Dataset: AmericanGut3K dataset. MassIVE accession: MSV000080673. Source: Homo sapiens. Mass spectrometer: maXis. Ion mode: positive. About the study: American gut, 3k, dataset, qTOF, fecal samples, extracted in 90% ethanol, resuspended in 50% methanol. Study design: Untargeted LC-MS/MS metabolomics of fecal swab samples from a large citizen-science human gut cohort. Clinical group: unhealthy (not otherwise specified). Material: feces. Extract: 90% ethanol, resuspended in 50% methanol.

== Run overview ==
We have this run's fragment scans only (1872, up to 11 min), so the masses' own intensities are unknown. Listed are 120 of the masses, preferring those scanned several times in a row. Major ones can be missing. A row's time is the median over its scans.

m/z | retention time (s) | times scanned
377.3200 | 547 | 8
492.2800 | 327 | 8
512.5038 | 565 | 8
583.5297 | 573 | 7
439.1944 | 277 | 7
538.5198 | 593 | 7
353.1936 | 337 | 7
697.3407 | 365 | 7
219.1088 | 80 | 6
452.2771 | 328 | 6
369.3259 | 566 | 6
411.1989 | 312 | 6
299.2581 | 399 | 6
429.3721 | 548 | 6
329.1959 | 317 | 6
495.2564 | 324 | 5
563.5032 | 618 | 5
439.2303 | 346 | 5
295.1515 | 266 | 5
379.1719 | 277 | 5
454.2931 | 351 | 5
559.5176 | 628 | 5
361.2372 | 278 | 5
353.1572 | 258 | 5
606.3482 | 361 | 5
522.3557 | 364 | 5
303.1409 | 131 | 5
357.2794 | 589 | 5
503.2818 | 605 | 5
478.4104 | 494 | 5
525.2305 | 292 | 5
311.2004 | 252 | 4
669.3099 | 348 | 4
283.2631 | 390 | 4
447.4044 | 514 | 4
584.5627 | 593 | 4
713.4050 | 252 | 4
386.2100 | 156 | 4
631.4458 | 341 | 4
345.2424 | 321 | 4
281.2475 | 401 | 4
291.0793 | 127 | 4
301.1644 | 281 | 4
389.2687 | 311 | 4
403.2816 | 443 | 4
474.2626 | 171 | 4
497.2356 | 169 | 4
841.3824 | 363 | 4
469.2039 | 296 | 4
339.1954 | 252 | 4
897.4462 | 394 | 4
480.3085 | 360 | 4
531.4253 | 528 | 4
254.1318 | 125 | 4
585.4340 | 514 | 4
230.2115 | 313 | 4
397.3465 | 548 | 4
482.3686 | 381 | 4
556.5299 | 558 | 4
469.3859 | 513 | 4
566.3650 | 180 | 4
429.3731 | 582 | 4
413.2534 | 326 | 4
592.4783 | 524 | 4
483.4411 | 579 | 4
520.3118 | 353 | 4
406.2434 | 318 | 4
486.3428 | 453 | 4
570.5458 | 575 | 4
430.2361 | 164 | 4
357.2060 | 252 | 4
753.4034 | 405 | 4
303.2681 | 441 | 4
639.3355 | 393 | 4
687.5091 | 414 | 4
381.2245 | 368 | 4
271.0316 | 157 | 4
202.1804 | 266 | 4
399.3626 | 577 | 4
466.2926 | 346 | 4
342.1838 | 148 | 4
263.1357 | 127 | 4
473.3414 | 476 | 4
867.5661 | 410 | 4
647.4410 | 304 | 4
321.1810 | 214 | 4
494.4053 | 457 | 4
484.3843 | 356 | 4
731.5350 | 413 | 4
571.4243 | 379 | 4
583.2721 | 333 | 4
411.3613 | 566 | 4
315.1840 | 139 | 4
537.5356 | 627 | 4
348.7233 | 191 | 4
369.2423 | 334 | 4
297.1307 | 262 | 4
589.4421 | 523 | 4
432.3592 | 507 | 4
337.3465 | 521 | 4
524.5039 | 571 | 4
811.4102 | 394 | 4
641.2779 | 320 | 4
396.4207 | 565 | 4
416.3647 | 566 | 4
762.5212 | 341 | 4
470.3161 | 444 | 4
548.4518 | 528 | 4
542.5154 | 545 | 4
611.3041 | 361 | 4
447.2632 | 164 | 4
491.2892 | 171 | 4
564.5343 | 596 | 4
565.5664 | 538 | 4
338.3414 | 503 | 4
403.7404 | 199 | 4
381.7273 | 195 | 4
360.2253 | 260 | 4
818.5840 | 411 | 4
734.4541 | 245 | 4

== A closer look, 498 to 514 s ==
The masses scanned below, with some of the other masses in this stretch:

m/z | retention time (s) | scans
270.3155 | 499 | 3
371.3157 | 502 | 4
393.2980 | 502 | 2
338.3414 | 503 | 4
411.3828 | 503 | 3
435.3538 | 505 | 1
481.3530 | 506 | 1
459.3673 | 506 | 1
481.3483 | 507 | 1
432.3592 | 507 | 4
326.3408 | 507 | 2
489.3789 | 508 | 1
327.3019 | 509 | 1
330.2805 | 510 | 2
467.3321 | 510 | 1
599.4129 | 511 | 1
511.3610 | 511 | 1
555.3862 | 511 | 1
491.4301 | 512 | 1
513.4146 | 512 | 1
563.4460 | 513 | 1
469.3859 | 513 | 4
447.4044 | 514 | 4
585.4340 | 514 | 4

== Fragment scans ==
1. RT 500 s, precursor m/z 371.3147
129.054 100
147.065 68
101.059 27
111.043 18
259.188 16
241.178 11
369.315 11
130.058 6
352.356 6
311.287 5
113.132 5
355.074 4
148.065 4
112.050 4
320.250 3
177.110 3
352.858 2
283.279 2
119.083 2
Tentatively Di(2-ethylhexyl) adipate, CCCCC(CC)COC(=O)CCCCC(=O)OCC(CC)CCCC (C22H42O4, [M+H]+). Likely class: Fatty Acyls.
Structure candidates for C22H42O4 [M+H]+, most likely first:
Di(2-ethylhexyl) adipate, CCCCC(CC)COC(=O)CCCCC(=O)OCC(CC)CCCC, p=0.69
bis(2,2,4-trimethylpentyl) hexanedioate, CC(C)CC(C)(C)COC(=O)CCCCC(=O)OCC(C)(C)CC(C)C, p=0.05
Dioctyl adipate, CCCCCCCCOC(=O)CCCCC(=O)OCCCCCCCC, p=0.04
none of these, p=0.22
Annotated peaks:
m/z 101.059 C5H9O2+
m/z 111.043 C6H7O2+
m/z 113.132 C8H17+
m/z 129.054 C6H9O3+
m/z 147.065 C6H11O4+
m/z 259.188 C14H27O4+ (loss of C8H16)

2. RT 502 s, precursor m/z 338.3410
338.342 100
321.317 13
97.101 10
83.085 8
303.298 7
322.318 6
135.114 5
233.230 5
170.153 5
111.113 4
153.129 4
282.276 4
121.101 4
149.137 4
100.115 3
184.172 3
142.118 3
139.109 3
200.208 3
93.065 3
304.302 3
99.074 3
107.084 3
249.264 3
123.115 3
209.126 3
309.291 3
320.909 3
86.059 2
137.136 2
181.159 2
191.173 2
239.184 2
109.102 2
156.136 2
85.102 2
Ion formula C22H44NO+; adduct and structure open.

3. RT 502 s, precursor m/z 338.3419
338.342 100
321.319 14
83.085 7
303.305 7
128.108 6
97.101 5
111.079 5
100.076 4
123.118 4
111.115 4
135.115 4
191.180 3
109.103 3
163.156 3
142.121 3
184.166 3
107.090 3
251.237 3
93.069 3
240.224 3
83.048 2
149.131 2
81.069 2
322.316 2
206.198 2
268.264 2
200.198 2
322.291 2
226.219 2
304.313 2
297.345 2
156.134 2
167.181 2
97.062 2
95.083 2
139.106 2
Ion formula C22H44NO+; adduct and structure open.

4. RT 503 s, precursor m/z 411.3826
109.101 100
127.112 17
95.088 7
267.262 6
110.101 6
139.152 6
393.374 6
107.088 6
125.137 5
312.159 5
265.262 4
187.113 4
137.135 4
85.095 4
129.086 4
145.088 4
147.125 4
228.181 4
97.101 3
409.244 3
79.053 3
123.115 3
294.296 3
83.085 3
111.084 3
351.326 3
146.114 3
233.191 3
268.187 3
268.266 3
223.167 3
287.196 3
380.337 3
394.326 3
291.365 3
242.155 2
Ion C26H51O3+, likely [M+H]+ of C26H50O3; structure open.
Structure candidates for C26H50O3 [M+H]+, most likely first:
4-(oxolan-2-yl)butan-2-yl octadecanoate, CCCCCCCCCCCCCCCCCC(=O)OC(C)CCC1CCCO1, p=0.14
octyl (Z,12R)-12-hydroxyoctadec-9-enoate, CCCCCCCCOC(=O)CCCCCCCC=CCC(O)CCCCCC, p=0.04
none of these, p=0.82
Annotated peaks:
m/z 109.101 C8H13+
m/z 127.112 C8H15O+
m/z 393.374 C26H49O2+ (loss of H2O)

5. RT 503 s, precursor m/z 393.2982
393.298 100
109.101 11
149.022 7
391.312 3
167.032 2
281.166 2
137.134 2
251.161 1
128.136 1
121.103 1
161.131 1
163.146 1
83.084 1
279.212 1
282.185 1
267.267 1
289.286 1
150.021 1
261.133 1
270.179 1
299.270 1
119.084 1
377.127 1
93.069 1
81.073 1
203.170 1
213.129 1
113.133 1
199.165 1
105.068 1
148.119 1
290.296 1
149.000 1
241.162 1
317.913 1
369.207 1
Elutes with scan 1, and together they fit one molecule, C22H42O4, as [M+H]+ there and [M+Na]+ here. Going by this scan only: Ion C24H41O4+, likely [M+H]+ of C24H40O4; structure open. This scan alone may not settle the call.
Structure candidates for C24H40O4 [M+H]+, most likely first:
ChenoDeoxyCholic acid, CC(CCC(=O)O)C1CCC2C3C(O)CC4CC(O)CCC4(C)C3CCC12C, p=0.15
none of these, p=0.85
Annotated peaks:
m/z 83.084 C6H11+
m/z 93.069 C7H9+
m/z 109.101 C8H13+
m/z 149.022 C8H5O3+
m/z 267.267 C18H35O+ (loss of C6H6O3)
m/z 279.212 C21H27+
m/z 393.298 C24H41O4+ (precursor)

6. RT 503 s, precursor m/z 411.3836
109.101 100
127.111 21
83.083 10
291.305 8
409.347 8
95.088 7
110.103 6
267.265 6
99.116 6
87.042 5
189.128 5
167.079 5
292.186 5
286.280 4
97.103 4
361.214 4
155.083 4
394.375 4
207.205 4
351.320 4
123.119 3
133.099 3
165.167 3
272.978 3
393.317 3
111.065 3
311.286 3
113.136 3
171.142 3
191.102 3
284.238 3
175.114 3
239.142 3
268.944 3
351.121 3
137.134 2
Ion C26H51O3+, likely [M+H]+ of C26H50O3; structure open.
Structure candidates for C26H50O3 [M+H]+, most likely first:
4-(oxolan-2-yl)butan-2-yl octadecanoate, CCCCCCCCCCCCCCCCCC(=O)OC(C)CCC1CCCO1, p=0.14
octyl (Z,12R)-12-hydroxyoctadec-9-enoate, CCCCCCCCOC(=O)CCCCCCCC=CCC(O)CCCCCC, p=0.06
none of these, p=0.80
Annotated peaks:
m/z 99.116 C7H15+
m/z 109.101 C8H13+
m/z 127.111 C8H15O+
m/z 291.305 C21H39+ (loss of C5H12O3)

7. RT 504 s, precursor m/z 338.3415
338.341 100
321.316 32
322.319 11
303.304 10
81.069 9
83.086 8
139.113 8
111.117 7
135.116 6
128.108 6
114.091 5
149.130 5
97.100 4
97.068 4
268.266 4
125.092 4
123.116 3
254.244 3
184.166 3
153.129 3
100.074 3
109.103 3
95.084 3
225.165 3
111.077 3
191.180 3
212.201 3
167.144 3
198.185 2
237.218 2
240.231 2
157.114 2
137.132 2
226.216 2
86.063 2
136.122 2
Tentatively the lipid FA 22:1 amide (C22H43NO, [M+H]+).
Annotated peaks:
m/z 81.069 C6H9+
m/z 83.086 C6H11+
m/z 95.084 C7H11+
m/z 97.100 C7H13+
m/z 111.117 C8H15+
m/z 114.091 C6H12NO+
m/z 123.116 C9H15+
m/z 135.116 C10H15+
m/z 137.132 C10H17+
m/z 198.185 C12H24NO+ (loss of C10H20)
m/z 212.201 C13H26NO+ (loss of C9H18)
m/z 226.216 C14H28NO+ (loss of C8H16)
m/z 240.231 C15H30NO+ (loss of C7H14)
m/z 303.304 C22H39+ (loss of H2O + NH3)
m/z 321.316 C22H41O+ (loss of NH3)
m/z 338.341 C22H44NO+ (precursor)

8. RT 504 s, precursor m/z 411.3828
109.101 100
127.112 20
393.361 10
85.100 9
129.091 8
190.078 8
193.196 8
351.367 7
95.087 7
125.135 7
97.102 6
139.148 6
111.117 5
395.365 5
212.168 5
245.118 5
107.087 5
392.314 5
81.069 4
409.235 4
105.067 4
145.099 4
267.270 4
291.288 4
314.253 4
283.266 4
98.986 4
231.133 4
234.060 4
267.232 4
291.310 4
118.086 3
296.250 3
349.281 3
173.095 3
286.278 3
Ion C26H51O3+, likely [M+H]+ of C26H50O3; structure open.
Structure candidates for C26H50O3 [M+H]+, most likely first:
4-(oxolan-2-yl)butan-2-yl octadecanoate, CCCCCCCCCCCCCCCCCC(=O)OC(C)CCC1CCCO1, p=0.10
none of these, p=0.90
Annotated peaks:
m/z 81.069 C6H9+
m/z 85.100 C6H13+
m/z 97.102 C7H13+
m/z 109.101 C8H13+
m/z 111.117 C8H15+
m/z 127.112 C8H15O+
m/z 129.091 C7H13O2+
m/z 139.148 C10H19+
m/z 193.196 C14H25+

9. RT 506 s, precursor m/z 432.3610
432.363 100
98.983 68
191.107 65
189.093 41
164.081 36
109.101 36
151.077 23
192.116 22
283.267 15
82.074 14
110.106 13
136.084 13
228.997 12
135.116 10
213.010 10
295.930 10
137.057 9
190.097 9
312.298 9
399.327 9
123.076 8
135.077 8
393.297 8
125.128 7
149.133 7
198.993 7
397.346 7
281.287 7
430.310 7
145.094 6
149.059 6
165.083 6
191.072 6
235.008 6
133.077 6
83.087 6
Small ions: 149.133 C11H17+, 135.116 C10H15+, 109.101 C8H13+.

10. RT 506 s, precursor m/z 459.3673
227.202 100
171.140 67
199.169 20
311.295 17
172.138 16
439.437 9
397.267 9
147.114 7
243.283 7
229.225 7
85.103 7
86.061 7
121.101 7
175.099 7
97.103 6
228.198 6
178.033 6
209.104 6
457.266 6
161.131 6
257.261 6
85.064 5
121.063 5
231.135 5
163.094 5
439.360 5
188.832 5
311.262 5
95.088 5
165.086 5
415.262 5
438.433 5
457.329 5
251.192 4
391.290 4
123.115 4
Ion formula probably C26H51O6+. This scan alone may not settle the call.

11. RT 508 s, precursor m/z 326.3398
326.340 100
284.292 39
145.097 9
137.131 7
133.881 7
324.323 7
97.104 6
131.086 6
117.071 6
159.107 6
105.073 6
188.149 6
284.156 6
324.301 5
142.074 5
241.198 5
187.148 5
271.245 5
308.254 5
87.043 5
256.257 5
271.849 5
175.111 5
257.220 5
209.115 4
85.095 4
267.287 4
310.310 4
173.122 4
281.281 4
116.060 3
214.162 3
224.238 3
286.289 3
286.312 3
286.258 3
Ion formula C21H44NO+; adduct and structure open. This scan alone may not settle the call.

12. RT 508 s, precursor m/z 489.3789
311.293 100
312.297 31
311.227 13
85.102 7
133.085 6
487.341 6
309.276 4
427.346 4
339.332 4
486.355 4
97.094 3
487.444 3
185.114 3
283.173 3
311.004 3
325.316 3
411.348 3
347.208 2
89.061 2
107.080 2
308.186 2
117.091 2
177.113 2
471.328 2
Ion formula C27H53O7+; adduct and structure open. This scan alone may not settle the call.
Annotated peaks:
m/z 311.293 C20H39O2+ (loss of C7H14O5)

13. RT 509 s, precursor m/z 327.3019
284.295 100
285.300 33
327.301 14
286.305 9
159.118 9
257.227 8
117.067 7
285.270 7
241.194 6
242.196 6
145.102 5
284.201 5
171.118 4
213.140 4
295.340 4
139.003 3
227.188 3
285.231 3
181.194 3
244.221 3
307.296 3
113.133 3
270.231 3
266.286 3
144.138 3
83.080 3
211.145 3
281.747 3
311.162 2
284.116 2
Mass differences fit HNCO to 284.295. Ranked ion formulas (unconfirmed): C19H39N2O2+ 0.18.

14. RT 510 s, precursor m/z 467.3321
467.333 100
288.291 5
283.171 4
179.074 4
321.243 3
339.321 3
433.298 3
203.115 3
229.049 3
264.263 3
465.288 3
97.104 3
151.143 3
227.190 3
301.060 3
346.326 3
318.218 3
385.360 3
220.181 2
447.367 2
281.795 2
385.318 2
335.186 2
Ion formula probably C25H48NaO6+. Another ion of the same compound would help confirm this.

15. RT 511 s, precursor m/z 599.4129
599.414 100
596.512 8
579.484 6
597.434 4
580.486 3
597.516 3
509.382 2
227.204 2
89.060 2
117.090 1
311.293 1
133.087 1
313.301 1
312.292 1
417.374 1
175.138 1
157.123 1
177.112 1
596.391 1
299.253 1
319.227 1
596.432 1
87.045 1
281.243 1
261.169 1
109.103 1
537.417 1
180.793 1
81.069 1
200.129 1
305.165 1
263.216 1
Ion formula probably C33H59O9+. This scan alone may not settle the call.

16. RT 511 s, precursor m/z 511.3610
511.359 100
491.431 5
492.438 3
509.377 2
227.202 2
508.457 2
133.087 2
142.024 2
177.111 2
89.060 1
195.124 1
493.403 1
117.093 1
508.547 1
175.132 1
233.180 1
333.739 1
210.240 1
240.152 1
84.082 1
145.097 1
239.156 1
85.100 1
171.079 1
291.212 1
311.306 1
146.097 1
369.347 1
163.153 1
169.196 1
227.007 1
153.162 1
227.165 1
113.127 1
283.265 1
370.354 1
Small ions: 169.196 C12H25+, 146.097 C10H12N+, 145.097 C6H13N2O2+, 89.060 C4H9O2+, 85.100 C6H13+.

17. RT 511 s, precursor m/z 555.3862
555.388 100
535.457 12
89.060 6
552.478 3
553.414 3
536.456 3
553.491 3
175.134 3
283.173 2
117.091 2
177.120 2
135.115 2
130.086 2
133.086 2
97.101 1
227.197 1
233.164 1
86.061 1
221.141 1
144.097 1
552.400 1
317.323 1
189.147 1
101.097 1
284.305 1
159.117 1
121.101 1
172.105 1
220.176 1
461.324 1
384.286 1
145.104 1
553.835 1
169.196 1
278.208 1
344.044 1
Ion formula C29H56NaO8+; adduct and structure open. Another ion of the same compound would help confirm this.

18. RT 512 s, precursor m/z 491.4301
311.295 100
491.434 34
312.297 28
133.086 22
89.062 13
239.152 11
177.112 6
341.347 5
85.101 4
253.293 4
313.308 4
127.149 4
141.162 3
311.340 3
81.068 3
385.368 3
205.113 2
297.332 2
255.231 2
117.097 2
Ion formula C28H59O6+; adduct and structure open. This scan alone may not settle the call. Much of the strong signal is not assigned to this ion.

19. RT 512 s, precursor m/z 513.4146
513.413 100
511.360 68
Ion formula probably C28H58NaO6+. Another ion of the same compound would help confirm this.

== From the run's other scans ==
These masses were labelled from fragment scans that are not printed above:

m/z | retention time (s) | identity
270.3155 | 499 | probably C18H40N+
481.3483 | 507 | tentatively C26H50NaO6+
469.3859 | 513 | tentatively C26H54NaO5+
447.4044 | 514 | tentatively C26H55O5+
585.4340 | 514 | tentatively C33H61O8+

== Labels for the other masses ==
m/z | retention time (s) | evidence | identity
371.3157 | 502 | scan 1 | tentatively Di(2-ethylhexyl) adipate, C22H42O4 [M+H]+, usually a lab contaminant
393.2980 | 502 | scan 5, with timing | probably C24H40O4 [M+H]+, though it may just be [M+Na]+ of the molecule that gives 371.3157 (tentatively Di(2-ethylhexyl) adipate), usually a lab contaminant
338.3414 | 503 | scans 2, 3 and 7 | tentatively FA 22:1 amide, C22H43NO [M+H]+, usually a lab contaminant
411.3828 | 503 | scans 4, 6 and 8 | probably C26H50O3 [M+H]+
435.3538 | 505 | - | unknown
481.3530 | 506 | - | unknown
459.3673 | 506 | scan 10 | tentatively C26H51O6+
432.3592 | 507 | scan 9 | unknown
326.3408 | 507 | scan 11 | probably C21H44NO+
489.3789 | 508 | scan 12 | probably C27H53O7+
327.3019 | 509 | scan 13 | unknown
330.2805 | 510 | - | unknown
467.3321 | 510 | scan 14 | tentatively C25H48NaO6+
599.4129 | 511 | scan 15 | tentatively C33H59O9+
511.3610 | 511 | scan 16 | unknown
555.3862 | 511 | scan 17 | probably C29H56NaO8+
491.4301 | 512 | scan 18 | probably C28H59O6+ (the spectrum may be mixed)
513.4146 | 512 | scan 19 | tentatively C28H58NaO6+
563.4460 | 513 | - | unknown